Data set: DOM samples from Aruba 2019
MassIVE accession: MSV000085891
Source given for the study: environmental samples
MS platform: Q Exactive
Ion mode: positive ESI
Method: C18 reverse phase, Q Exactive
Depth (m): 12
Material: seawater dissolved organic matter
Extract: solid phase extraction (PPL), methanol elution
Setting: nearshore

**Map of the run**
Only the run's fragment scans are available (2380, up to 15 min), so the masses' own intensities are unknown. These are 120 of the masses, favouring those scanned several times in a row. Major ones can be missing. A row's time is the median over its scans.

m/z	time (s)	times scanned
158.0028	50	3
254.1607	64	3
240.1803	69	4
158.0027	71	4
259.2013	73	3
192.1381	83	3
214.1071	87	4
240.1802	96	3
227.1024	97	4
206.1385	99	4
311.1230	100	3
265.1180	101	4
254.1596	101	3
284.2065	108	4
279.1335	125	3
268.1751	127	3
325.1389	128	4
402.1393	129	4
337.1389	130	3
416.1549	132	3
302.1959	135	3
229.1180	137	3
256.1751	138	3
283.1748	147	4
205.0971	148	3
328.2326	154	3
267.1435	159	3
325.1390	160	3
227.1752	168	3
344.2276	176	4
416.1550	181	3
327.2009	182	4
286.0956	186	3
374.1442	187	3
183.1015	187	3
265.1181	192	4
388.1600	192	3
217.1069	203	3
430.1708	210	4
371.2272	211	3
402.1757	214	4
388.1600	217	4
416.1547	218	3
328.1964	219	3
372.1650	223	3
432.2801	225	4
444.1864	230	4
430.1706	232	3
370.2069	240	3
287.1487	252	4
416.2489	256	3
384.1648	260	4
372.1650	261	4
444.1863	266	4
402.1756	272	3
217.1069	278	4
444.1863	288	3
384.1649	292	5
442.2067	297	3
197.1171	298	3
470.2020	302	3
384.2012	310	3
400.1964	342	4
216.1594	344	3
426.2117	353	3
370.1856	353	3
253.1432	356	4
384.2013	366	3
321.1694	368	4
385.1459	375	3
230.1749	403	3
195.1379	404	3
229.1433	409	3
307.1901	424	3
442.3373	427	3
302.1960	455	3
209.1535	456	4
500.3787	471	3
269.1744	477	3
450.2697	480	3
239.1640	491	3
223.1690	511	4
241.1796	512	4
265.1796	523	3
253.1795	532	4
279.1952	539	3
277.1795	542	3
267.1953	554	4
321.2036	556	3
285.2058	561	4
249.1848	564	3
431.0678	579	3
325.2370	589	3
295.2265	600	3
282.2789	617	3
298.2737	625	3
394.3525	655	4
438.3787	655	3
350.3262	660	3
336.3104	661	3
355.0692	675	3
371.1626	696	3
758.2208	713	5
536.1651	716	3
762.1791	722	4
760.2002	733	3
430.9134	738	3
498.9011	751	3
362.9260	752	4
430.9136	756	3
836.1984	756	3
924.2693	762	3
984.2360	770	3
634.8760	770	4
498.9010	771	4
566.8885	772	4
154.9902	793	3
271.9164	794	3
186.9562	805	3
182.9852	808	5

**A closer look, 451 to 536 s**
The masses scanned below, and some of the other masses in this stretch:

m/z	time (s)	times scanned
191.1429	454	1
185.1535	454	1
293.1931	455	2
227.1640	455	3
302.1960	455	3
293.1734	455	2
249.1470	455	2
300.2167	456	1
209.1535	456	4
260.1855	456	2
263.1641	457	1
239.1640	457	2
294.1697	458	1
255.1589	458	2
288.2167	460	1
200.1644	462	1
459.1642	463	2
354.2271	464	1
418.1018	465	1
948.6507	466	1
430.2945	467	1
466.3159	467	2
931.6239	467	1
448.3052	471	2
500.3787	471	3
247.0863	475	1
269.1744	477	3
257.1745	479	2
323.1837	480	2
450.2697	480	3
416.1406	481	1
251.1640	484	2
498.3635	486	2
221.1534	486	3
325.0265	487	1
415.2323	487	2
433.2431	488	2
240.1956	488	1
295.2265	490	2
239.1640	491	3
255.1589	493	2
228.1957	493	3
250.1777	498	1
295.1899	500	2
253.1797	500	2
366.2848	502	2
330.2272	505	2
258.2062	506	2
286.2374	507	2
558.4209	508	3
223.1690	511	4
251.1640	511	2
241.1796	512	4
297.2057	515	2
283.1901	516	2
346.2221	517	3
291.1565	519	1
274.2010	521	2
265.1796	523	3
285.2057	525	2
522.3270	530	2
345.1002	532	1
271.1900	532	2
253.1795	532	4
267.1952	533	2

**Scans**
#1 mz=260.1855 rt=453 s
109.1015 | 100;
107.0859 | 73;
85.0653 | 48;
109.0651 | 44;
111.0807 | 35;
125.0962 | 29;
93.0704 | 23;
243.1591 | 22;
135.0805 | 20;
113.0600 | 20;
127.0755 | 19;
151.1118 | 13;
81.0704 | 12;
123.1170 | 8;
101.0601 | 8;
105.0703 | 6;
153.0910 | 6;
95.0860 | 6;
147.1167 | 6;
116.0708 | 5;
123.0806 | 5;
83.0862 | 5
The ion is C13H26NO4+. Estimated probability 1.00.
Peak assignments:
- 81.0704 C6H9+ loss of C7H17NO4
- 83.0862 C6H11+ loss of C7H15NO4
- 85.0653 C5H9O+ loss of C8H17NO3
- 93.0704 C7H9+
- 95.0860 C7H11+ loss of C6H15NO4
- 101.0601 C5H9O2+ loss of C8H17NO2
- 105.0703 C8H9+
- 107.0859 C8H11+
- 109.0651 C7H9O+
- 109.1015 C8H13+ loss of C5H13NO4
- 111.0807 C7H11O+ loss of C6H15NO3
- 113.0600 C6H9O2+ loss of C7H17NO2
- 123.0806 C8H11O+
- 123.1170 C9H15+ loss of C4H11NO4
- 125.0962 C8H13O+ loss of C5H13NO3
- 127.0755 C7H11O2+ loss of C6H15NO2
- 135.0805 C9H11O+
- 147.1167 C11H15+
- 151.1118 C10H15O+
- 243.1591 C13H23O4+ loss of NH3

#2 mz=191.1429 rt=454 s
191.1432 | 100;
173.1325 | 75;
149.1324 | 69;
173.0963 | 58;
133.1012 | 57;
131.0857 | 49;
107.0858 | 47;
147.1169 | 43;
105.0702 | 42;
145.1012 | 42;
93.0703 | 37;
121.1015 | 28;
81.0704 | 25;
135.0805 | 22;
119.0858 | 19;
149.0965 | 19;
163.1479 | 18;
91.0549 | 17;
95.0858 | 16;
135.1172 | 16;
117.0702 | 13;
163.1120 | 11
The ion is C13H19O+. Estimated probability 1.00.
Peak assignments:
- 81.0704 C6H9+ loss of C7H10O
- 91.0549 C7H7+ loss of C6H12O
- 93.0703 C7H9+ loss of C6H10O
- 95.0858 C7H11+ loss of C6H8O
- 105.0702 C8H9+ loss of C5H10O
- 107.0858 C8H11+ loss of C5H8O
- 117.0702 C9H9+ loss of C4H10O
- 119.0858 C9H11+ loss of C4H8O
- 121.1015 C9H13+ loss of C4H6O
- 131.0857 C10H11+ loss of C3H8O
- 133.1012 C10H13+ loss of C3H6O
- 135.0805 C9H11O+ loss of C4H8
- 135.1172 C10H15+ loss of C3H4O
- 145.1012 C11H13+ loss of C2H6O
- 147.1169 C11H15+ loss of C2H4O
- 149.0965 C10H13O+ loss of C3H6
- 149.1324 C11H17+ loss of C2H2O
- 163.1120 C11H15O+ loss of C2H4
- 163.1479 C12H19+ loss of CO
- 173.1325 C13H17+ loss of H2O
- 191.1432 C13H19O+ (precursor)

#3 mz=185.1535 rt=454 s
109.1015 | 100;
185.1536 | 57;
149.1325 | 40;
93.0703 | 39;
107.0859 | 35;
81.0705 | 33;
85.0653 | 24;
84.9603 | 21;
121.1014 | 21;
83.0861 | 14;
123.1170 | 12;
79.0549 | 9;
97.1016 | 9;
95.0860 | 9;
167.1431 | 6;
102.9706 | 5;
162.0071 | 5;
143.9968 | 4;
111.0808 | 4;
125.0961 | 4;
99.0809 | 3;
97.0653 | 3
Likely formula C11H20O2 ([M+H]+, ion C11H21O2+). Estimated probability 0.91.
Peak assignments:
- 79.0549 C6H7+
- 81.0705 C6H9+ loss of C5H12O2
- 83.0861 C6H11+ loss of C5H10O2
- 85.0653 C5H9O+ loss of C6H12O
- 93.0703 C7H9+
- 95.0860 C7H11+ loss of C4H10O2
- 97.1016 C7H13+ loss of C4H8O2
- 107.0859 C8H11+
- 109.1015 C8H13+ loss of C3H8O2
- 111.0808 C7H11O+ loss of C4H10O
- 121.1014 C9H13+
- 123.1170 C9H15+ loss of C2H6O2
- 125.0961 C8H13O+ loss of C3H8O
- 149.1325 C11H17+ loss of 2 H2O
- 167.1431 C11H19O+ loss of H2O
- 185.1536 C11H21O2+ (precursor)

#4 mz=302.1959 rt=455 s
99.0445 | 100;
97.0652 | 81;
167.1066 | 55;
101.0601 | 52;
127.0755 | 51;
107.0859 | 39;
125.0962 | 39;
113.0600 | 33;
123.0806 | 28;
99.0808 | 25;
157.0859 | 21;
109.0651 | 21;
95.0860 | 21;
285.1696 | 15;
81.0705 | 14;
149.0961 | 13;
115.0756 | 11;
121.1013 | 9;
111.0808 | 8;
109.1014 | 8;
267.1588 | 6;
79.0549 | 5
The ion is C15H28NO5+. Estimated probability 0.98.
Peak assignments:
- 79.0549 C6H7+
- 81.0705 C6H9+
- 95.0860 C7H11+
- 97.0652 C6H9O+
- 99.0445 C5H7O2+
- 99.0808 C6H11O+
- 101.0601 C5H9O2+
- 107.0859 C8H11+ loss of C7H17NO5
- 109.0651 C7H9O+ loss of C8H19NO4
- 109.1014 C8H13+ loss of C7H15NO5
- 111.0808 C7H11O+ loss of C8H17NO4
- 113.0600 C6H9O2+ loss of C9H19NO3
- 115.0756 C6H11O2+ loss of C9H17NO3
- 121.1013 C9H13+ loss of C6H15NO5
- 123.0806 C8H11O+ loss of C7H17NO4
- 125.0962 C8H13O+ loss of C7H15NO4
- 127.0755 C7H11O2+ loss of C8H17NO3
- 149.0961 C10H13O+
- 157.0859 C8H13O3+ loss of C7H15NO2
- 167.1066 C10H15O2+ loss of C5H13NO3
- 267.1588 C15H23O4+ loss of H2O + NH3
- 285.1696 C15H25O5+ loss of NH3

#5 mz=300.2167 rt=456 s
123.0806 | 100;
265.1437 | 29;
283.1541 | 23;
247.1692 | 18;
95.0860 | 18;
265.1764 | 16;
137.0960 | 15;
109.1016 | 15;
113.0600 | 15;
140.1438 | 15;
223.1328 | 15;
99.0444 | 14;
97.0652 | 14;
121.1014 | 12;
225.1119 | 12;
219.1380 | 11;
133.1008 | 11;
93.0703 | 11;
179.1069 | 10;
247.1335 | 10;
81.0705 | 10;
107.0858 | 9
Likely formula C16H26O4 ([M+NH4]+, ion C16H30NO4+). Estimated probability 0.94.
Peak assignments:
- 81.0705 C6H9+
- 93.0703 C7H9+
- 95.0860 C7H11+
- 97.0652 C6H9O+
- 99.0444 C5H7O2+
- 107.0858 C8H11+ loss of C8H19NO4
- 109.1016 C8H13+ loss of C8H17NO4
- 113.0600 C6H9O2+ loss of C10H21NO2
- 121.1014 C9H13+ loss of C7H17NO4
- 123.0806 C8H11O+ loss of C8H19NO3
- 133.1008 C10H13+
- 137.0960 C9H13O+ loss of C7H17NO3
- 219.1380 C14H19O2+
- 223.1328 C13H19O3+
- 247.1692 C16H23O2+ loss of 2 H2O + NH3

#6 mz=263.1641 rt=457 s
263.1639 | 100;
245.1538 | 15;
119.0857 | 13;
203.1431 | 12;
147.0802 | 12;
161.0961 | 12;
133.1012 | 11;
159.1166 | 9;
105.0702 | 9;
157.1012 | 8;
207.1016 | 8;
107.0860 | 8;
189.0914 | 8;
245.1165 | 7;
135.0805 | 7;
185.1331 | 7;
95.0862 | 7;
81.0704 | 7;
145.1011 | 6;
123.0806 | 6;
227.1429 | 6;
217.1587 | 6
The ion is C16H23O3+. Estimated probability 1.00.
Peak assignments:
- 81.0704 C6H9+ loss of C10H14O3
- 95.0862 C7H11+ loss of C9H12O3
- 105.0702 C8H9+ loss of C8H14O3
- 107.0860 C8H11+ loss of C8H12O3
- 119.0857 C9H11+ loss of C7H12O3
- 123.0806 C8H11O+ loss of C8H12O2
- 133.1012 C10H13+ loss of C6H10O3
- 135.0805 C9H11O+ loss of C7H12O2
- 145.1011 C11H13+ loss of C5H10O3
- 147.0802 C10H11O+ loss of C6H12O2
- 157.1012 C12H13+ loss of C4H10O3
- 159.1166 C12H15+ loss of C4H8O3
- 161.0961 C11H13O+ loss of C5H10O2
- 185.1331 C14H17+ loss of C2H6O3
- 189.0914 C12H13O2+ loss of C4H10O
- 203.1431 C14H19O+ loss of C2H4O2
- 207.1016 C12H15O3+ loss of C4H8
- 217.1587 C15H21O+ loss of CH2O2
- 227.1429 C16H19O+ loss of 2 H2O
- 245.1538 C16H21O2+ loss of H2O
- 263.1639 C16H23O3+ (precursor)

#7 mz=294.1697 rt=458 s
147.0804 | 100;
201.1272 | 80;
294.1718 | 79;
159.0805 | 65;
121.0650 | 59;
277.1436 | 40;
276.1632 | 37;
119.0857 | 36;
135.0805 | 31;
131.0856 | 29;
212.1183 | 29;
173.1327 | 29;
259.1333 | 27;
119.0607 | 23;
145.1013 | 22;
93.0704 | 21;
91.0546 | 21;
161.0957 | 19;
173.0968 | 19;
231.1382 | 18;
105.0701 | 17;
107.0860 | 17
The ion is C16H24NO4+. Estimated probability 0.99.
Peak assignments:
- 91.0546 C7H7+
- 93.0704 C7H9+
- 105.0701 C8H9+ loss of C8H15NO4
- 107.0860 C8H11+ loss of C8H13NO4
- 119.0857 C9H11+ loss of C7H13NO4
- 121.0650 C8H9O+ loss of C8H15NO3
- 131.0856 C10H11+ loss of C6H13NO4
- 135.0805 C9H11O+ loss of C7H13NO3
- 145.1013 C11H13+ loss of C5H11NO4
- 147.0804 C10H11O+ loss of C6H13NO3
- 159.0805 C11H11O+ loss of C5H13NO3
- 161.0957 C11H13O+ loss of C5H11NO3
- 173.0968 C12H13O+ loss of C4H11NO3
- 173.1327 C13H17+ loss of C3H7NO4
- 201.1272 C14H17O+ loss of C2H7NO3
- 231.1382 C15H19O2+ loss of CH5NO2
- 259.1333 C16H19O3+ loss of H2O + NH3
- 277.1436 C16H21O4+ loss of NH3
- 294.1718 C16H24NO4+ (precursor)

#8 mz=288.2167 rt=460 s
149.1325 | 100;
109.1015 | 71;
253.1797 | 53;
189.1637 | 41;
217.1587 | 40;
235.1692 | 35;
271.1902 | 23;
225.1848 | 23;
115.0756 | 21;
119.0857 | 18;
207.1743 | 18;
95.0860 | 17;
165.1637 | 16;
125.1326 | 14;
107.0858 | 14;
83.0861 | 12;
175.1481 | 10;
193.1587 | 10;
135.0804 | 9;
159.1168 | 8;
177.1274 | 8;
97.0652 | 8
Likely formula C15H26O4 ([M+NH4]+, ion C15H30NO4+). Estimated probability 0.98.
Peak assignments:
- 83.0861 C6H11+
- 95.0860 C7H11+ loss of C8H19NO4
- 97.0652 C6H9O+ loss of C9H21NO3
- 107.0858 C8H11+
- 109.1015 C8H13+ loss of C7H17NO4
- 115.0756 C6H11O2+ loss of C9H19NO2
- 119.0857 C9H11+
- 125.1326 C9H17+ loss of C6H13NO4
- 135.0804 C9H11O+
- 149.1325 C11H17+
- 159.1168 C12H15+
- 165.1637 C12H21+ loss of C3H9NO4
- 175.1481 C13H19+
- 177.1274 C12H17O+
- 189.1637 C14H21+
- 193.1587 C13H21O+
- 207.1743 C14H23O+
- 217.1587 C15H21O+
- 225.1848 C14H25O2+ loss of CH5NO2
- 235.1692 C15H23O2+ loss of 2 H2O + NH3
- 253.1797 C15H25O3+ loss of H2O + NH3
- 271.1902 C15H27O4+ loss of NH3

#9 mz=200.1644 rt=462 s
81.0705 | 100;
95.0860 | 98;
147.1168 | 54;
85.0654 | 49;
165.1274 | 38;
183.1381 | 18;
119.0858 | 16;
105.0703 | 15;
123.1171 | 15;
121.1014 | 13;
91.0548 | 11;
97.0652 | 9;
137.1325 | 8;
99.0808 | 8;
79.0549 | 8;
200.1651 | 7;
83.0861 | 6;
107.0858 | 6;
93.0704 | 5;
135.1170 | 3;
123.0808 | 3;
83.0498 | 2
The ion is C11H22NO2+. Estimated probability 0.96.
Peak assignments:
- 79.0549 C6H7+
- 81.0705 C6H9+ loss of C5H13NO2
- 83.0861 C6H11+ loss of C5H11NO2
- 85.0654 C5H9O+ loss of C6H13NO
- 91.0548 C7H7+
- 93.0704 C7H9+
- 95.0860 C7H11+ loss of C4H11NO2
- 97.0652 C6H9O+ loss of C5H13NO
- 99.0808 C6H11O+ loss of C5H11NO
- 105.0703 C8H9+
- 107.0858 C8H11+
- 119.0858 C9H11+
- 121.1014 C9H13+
- 123.1171 C9H15+ loss of C2H7NO2
- 137.1325 C10H17+ loss of CH5NO2
- 147.1168 C11H15+ loss of 2 H2O + NH3
- 165.1274 C11H17O+ loss of H2O + NH3
- 183.1381 C11H19O2+ loss of NH3
- 200.1651 C11H22NO2+ (precursor)

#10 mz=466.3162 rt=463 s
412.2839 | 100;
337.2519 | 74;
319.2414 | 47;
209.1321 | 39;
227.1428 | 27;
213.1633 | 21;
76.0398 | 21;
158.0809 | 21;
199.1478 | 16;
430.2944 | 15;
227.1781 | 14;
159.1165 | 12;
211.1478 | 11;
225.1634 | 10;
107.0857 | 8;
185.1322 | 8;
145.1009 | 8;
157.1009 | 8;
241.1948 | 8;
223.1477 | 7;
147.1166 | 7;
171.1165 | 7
Neutral formula C26H43NO6 ([M+H]+); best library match glycocholic acid, SMILES CC(CCC(=O)NCC(=O)O)C1CCC2C3C(O)CC4CC(O)CCC4(C)C3CC(O)C12C. Compound class: Steroids and steroid derivatives.
Peak assignments:
- 76.0398 C2H6NO2+
- 107.0857 C8H11+
- 145.1009 C11H13+
- 147.1166 C11H15+
- 157.1009 C12H13+
- 158.0809 C7H12NO3+ (piece *C(C)CCC(=O)NCC(=O)O)
- 159.1165 C12H15+
- 171.1165 C13H15+
- 185.1322 C14H17+
- 199.1478 C15H19+
- 209.1321 C16H17+
- 211.1478 C16H19+
- 213.1633 C16H21+
- 223.1477 C17H19+
- 225.1634 C17H21+
- 227.1428 C16H19O+
- 241.1948 C18H25+
- 319.2414 C24H31+
- 337.2519 C24H33O+
- 412.2839 C26H38NO3+ loss of 3 H2O
- 430.2944 C26H40NO4+ loss of 2 H2O

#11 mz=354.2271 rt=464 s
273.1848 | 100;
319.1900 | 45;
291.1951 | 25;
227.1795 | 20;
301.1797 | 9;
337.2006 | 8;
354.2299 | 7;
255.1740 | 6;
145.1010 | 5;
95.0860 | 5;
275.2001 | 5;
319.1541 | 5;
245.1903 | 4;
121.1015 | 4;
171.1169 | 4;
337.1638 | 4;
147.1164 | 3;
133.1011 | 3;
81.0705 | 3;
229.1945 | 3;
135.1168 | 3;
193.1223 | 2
The ion is C19H32NO5+. Estimated probability 1.00.
Peak assignments:
- 95.0860 C7H11+
- 121.1015 C9H13+
- 145.1010 C11H13+
- 227.1795 C17H23+
- 245.1903 C17H25O+ loss of C2H7NO4
- 255.1740 C18H23O+
- 273.1848 C18H25O2+
- 275.2001 C18H27O2+ loss of CH5NO3
- 291.1951 C18H27O3+ loss of CH5NO2
- 301.1797 C19H25O3+ loss of 2 H2O + NH3
- 319.1900 C19H27O4+ loss of H2O + NH3
- 337.2006 C19H29O5+ loss of NH3
- 354.2299 C19H32NO5+ (precursor)

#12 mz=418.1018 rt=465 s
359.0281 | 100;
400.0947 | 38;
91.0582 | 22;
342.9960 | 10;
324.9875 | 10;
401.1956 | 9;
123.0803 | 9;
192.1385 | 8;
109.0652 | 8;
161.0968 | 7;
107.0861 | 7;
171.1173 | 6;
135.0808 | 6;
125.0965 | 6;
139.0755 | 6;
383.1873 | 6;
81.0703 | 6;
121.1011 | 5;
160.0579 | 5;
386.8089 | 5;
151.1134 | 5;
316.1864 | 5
Precursor loses C3H9N to 359.0281. Low-mass fragments fit 171.1173 C13H15+, 139.0755 C8H11O2+, 135.0808 C9H11O+, 125.0965 C8H13O+, 123.0803 C8H11O+, 121.1011 C9H13+, 109.0652 C7H9O+, 107.0861 C8H11+, 81.0703 C6H9+.

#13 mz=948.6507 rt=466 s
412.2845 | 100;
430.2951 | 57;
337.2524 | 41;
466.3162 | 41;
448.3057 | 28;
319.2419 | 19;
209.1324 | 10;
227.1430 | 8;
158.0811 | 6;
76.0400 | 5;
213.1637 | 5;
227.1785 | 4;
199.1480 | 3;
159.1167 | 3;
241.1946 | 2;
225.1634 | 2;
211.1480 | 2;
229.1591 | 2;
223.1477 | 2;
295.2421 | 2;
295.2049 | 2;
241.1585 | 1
Elutes with scan 10, and together they fit one molecule, C26H43NO6, as [M+H]+ there and [2M+NH4]+ here. Tentatively glycocholic acid, CC(CCC(=O)NCC(=O)O)C1CCC2C3C(O)CC4CC(O)CCC4(C)C3CC(O)C12C (C26H43NO6, [2M+NH4]+). Estimated probability 0.68. Likely class: Steroids and steroid derivatives. This ion alone may not settle the call.
Peak assignments:
- 76.0400 C2H6NO2+
- 158.0811 C7H12NO3+
- 209.1324 C16H17+
- 213.1637 C16H21+
- 227.1430 C16H19O+
- 319.2419 C24H31+
- 337.2524 C24H33O+
- 412.2845 C26H38NO3+
- 430.2951 C26H40NO4+
- 448.3057 C26H42NO5+
- 466.3162 C26H44NO6+

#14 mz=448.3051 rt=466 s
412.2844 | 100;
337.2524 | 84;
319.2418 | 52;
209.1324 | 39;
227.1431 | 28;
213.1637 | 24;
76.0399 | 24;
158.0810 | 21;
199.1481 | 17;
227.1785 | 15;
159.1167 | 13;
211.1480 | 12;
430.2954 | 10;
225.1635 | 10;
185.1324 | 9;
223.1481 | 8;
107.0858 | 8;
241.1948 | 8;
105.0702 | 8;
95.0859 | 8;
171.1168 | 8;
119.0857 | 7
Comes out with scan 10, and the two masses fit one molecule, C26H43NO6, as [M+H]+ there and [M+H-H2O]+ here. That would make the ion C26H42NO5+.
Peak assignments:
- 76.0399 C2H6NO2+
- 95.0859 C7H11+
- 105.0702 C8H9+
- 107.0858 C8H11+
- 119.0857 C9H11+
- 158.0810 C7H12NO3+
- 159.1167 C12H15+
- 171.1168 C13H15+
- 185.1324 C14H17+
- 199.1481 C15H19+
- 209.1324 C16H17+
- 211.1480 C16H19+
- 213.1637 C16H21+
- 223.1481 C17H19+
- 225.1635 C17H21+
- 227.1431 C16H19O+
- 241.1948 C18H25+
- 319.2418 C24H31+
- 337.2524 C24H33O+
- 412.2844 C26H38NO3+ loss of 2 H2O
- 430.2954 C26H40NO4+ loss of H2O

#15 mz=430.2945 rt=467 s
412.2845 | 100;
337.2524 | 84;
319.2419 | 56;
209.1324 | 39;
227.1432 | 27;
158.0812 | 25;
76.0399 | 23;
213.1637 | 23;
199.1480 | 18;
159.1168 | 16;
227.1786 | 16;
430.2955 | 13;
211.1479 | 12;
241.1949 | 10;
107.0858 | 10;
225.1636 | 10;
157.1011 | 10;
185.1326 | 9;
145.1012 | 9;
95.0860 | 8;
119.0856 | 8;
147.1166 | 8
Appears at about the same time as scan 10, and together they fit one molecule, C26H43NO6, as [M+H]+ there and [M+H-2H2O]+ here. So this ion is probably C26H40NO4+.
Peak assignments:
- 76.0399 C2H6NO2+
- 95.0860 C7H11+
- 107.0858 C8H11+
- 119.0856 C9H11+
- 145.1012 C11H13+
- 147.1166 C11H15+
- 157.1011 C12H13+
- 158.0812 C7H12NO3+
- 159.1168 C12H15+
- 185.1326 C14H17+
- 199.1480 C15H19+
- 209.1324 C16H17+
- 211.1479 C16H19+
- 213.1637 C16H21+
- 225.1636 C17H21+
- 227.1432 C16H19O+
- 241.1949 C18H25+ loss of C8H15NO4
- 319.2419 C24H31+
- 337.2524 C24H33O+ loss of C2H7NO3
- 412.2845 C26H38NO3+ loss of H2O
- 430.2955 C26H40NO4+ (precursor)

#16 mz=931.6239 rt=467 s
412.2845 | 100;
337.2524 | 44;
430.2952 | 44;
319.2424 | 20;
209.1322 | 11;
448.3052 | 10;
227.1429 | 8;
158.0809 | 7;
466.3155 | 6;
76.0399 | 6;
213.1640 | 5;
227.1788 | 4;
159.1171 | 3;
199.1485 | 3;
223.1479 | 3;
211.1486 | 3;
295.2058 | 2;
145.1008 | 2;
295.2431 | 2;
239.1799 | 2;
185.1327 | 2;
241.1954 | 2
Comes out with scan 10, and together they fit one molecule, C26H43NO6, as [M+H]+ there and [2M+H]+ here. That would make the ion C52H87N2O12+.
Peak assignments:
- 76.0399 C2H6NO2+
- 158.0809 C7H12NO3+
- 209.1322 C16H17+
- 213.1640 C16H21+
- 227.1429 C16H19O+
- 227.1788 C17H23+
- 319.2424 C24H31+
- 337.2524 C24H33O+
- 412.2845 C26H38NO3+
- 430.2952 C26H40NO4+
- 448.3052 C26H42NO5+
- 466.3155 C26H44NO6+

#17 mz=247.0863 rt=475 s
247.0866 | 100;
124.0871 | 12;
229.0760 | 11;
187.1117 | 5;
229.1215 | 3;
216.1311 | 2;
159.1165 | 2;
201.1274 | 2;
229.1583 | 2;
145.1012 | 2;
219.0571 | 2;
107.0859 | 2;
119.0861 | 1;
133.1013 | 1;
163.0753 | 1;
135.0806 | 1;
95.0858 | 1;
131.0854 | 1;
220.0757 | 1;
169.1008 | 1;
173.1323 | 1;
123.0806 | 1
Precursor loses H2O to 229.0760, HCN to 220.0757. Low-mass fragments fit 169.1008 C13H13+, 159.1165 C12H15+, 145.1012 C11H13+, 135.0806 C9H11O+, 131.0854 C10H11+, 124.0871 C6H10N3+, 123.0806 C8H11O+, 107.0859 C8H11+, 95.0858 C7H11+.

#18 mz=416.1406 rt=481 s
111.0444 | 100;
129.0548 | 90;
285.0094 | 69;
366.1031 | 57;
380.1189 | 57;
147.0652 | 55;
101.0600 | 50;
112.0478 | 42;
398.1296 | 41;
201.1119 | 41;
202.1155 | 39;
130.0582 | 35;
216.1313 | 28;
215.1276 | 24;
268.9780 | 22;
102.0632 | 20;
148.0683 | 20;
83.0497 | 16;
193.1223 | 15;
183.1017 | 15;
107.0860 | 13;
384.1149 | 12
Precursor loses H2O to 398.1296, CH4O to 384.1149. Low-mass fragments fit 147.0652 C6H11O4+, 129.0548 C6H9O3+, 111.0444 C6H7O2+, 107.0860 C8H11+, 101.0600 C5H9O2+, 83.0497 C5H7O+.

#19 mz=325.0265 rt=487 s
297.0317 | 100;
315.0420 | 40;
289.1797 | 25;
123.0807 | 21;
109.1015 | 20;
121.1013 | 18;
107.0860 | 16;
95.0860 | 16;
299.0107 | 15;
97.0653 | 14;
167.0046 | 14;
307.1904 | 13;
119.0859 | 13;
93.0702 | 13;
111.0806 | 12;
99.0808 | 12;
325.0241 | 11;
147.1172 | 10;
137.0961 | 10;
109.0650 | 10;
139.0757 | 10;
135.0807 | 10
Precursor loses CO to 297.0317. Low-mass fragments fit 123.0807 C8H11O+, 121.1013 C9H13+, 119.0859 C9H11+, 111.0806 C7H11O+, 109.1015 C8H13+, 109.0650 C7H9O+, 107.0860 C8H11+, 99.0808 C6H11O+, 97.0653 C6H9O+, 95.0860 C7H11+, 93.0702 C7H9+.

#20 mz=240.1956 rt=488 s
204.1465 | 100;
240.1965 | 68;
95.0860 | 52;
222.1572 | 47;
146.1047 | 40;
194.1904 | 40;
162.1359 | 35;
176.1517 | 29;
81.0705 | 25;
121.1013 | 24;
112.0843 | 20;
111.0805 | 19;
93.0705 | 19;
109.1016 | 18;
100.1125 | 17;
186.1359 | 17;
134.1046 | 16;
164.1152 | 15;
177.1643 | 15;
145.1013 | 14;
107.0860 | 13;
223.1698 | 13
The ion is C14H26NO2+.

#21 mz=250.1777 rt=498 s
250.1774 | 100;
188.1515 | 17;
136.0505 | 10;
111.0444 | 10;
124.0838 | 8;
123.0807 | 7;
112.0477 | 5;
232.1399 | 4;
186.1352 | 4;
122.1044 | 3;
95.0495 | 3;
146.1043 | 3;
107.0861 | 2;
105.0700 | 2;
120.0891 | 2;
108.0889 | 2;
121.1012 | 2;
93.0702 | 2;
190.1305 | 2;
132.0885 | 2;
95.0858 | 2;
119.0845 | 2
The ion is C13H25NNaO2+. This ion alone may not settle the call.

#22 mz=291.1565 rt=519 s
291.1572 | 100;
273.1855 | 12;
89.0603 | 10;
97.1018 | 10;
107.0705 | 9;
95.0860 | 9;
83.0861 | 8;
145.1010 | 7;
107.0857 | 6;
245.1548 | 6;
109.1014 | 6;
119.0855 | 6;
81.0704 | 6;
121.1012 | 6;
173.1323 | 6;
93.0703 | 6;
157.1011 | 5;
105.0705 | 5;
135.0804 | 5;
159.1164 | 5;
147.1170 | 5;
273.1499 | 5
The ion is C15H24NaO4+. This ion alone may not settle the call. Estimated probability 0.98.
Peak assignments:
- 81.0704 C6H9+
- 83.0861 C6H11+
- 93.0703 C7H9+ loss of C8H15NaO4
- 95.0860 C7H11+ loss of C8H13NaO4
- 97.1018 C7H13+ loss of C8H11NaO4
- 105.0705 C8H9+ loss of C7H15NaO4
- 107.0705 C4H11O3+ loss of C11H13NaO
- 107.0857 C8H11+ loss of C7H13NaO4
- 109.1014 C8H13+ loss of C7H11NaO4
- 119.0855 C9H11+ loss of C6H13NaO4
- 121.1012 C9H13+ loss of C6H11NaO4
- 135.0804 C9H11O+ loss of C6H13NaO3
- 145.1010 C11H13+
- 147.1170 C11H15+ loss of C4H9NaO4
- 157.1011 C12H13+
- 159.1164 C12H15+
- 173.1323 C13H17+
- 291.1572 C15H24NaO4+ (precursor)

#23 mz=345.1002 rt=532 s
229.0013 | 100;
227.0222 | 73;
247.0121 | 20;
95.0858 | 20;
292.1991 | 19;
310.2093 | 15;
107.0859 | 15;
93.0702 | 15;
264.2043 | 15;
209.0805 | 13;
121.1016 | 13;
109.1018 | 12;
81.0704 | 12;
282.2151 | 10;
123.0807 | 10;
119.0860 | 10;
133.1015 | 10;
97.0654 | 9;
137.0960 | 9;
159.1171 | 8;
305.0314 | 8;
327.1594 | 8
Low-mass fragments fit 159.1171 C12H15+, 137.0960 C9H13O+, 133.1015 C10H13+, 123.0807 C8H11O+, 121.1016 C9H13+, 119.0860 C9H11+, 109.1018 C8H13+, 107.0859 C8H11+, 97.0654 C6H9O+, 95.0858 C7H11+, 93.0702 C7H9+, 81.0704 C6H9+.

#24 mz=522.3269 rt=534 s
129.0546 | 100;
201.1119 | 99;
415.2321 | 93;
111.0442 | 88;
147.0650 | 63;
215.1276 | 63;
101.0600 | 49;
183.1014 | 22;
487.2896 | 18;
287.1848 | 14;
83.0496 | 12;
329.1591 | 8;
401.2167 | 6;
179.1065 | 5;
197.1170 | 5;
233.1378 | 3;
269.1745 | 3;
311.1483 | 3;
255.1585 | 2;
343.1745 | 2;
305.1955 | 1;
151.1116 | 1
Likely formula C25H44O10 ([M+NH4]+, ion C25H48NO10+). Estimated probability 0.96.
Peak assignments:
- 83.0496 C5H7O+
- 101.0600 C5H9O2+
- 111.0442 C6H7O2+
- 129.0546 C6H9O3+
- 147.0650 C6H11O4+
- 179.1065 C11H15O2+
- 183.1014 C10H15O3+
- 197.1170 C11H17O3+
- 201.1119 C10H17O4+
- 215.1276 C11H19O4+
- 287.1848 C15H27O5+
- 487.2896 C25H43O9+ loss of H2O + NH3

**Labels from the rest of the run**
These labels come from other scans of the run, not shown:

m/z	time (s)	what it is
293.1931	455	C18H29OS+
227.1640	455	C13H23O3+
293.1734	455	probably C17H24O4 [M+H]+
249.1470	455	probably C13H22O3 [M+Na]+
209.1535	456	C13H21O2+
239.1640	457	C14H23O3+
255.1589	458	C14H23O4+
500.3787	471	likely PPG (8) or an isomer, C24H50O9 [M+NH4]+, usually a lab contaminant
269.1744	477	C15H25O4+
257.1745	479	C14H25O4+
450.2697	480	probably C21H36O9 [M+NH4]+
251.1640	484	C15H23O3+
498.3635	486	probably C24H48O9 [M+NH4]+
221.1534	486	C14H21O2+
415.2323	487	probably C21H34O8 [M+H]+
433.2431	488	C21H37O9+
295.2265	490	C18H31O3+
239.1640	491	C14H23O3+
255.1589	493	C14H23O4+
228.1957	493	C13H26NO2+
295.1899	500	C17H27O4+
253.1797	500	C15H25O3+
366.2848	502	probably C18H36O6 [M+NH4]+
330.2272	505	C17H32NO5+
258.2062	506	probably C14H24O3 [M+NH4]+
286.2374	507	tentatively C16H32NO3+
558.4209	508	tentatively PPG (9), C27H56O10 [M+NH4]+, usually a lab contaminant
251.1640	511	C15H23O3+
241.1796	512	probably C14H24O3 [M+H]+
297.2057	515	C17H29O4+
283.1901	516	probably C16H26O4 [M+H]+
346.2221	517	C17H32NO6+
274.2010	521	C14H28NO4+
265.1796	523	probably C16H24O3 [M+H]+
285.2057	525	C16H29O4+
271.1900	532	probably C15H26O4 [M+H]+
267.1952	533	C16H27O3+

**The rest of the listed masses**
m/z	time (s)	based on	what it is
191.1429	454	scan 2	C13H19O+
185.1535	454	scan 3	probably C11H20O2 [M+H]+
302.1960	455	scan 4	C15H28NO5+
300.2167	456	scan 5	probably C16H26O4 [M+NH4]+
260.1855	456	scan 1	C13H26NO4+
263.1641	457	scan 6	C16H23O3+
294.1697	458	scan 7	C16H24NO4+
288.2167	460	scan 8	probably C15H26O4 [M+NH4]+
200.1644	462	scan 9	C11H22NO2+
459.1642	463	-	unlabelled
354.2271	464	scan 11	C19H32NO5+
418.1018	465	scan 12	unlabelled
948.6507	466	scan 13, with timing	probably [2M+NH4]+ of the molecule that gives 466.3159 (putatively glycocholic acid)
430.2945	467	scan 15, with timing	probably [M+H-2H2O]+ of the molecule that gives 466.3159 (putatively glycocholic acid)
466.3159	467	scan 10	putatively glycocholic acid, C26H43NO6 [M+H]+
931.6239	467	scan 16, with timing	probably [2M+H]+ of the molecule that gives 466.3159 (putatively glycocholic acid)
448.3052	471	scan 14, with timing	probably [M+H-H2O]+ of the molecule that gives 466.3159 (putatively glycocholic acid)
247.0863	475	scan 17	unlabelled
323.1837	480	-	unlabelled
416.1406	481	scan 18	unlabelled
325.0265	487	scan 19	unlabelled
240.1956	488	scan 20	probably C14H26NO2+
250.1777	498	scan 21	probably C13H25NNaO2+
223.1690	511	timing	probably [M+H-H2O]+ of the molecule that gives 241.1796 (C14H24O3)
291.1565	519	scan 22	probably C15H24NaO4+
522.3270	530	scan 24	probably C25H44O10 [M+NH4]+
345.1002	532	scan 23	unlabelled
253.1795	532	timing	probably [M+H-H2O]+ of the molecule that gives 271.1900 (C15H26O4)

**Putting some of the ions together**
- At 467 s, 5 masses probably come from one molecule, putatively glycocholic acid (C26H43NO6): 466.3159 [M+H]+, 448.3052 [M+H-H2O]+, 430.2945 [M+H-2H2O]+, 931.6239 [2M+H]+ and 948.6507 [2M+NH4]+.
- At 512 s, 2 masses probably come from one molecule, C14H24O3: 241.1796 [M+H]+ and 223.1690 [M+H-H2O]+.
- At 532 s, 2 masses probably come from one molecule, C15H26O4: 271.1900 [M+H]+ and 253.1795 [M+H-H2O]+.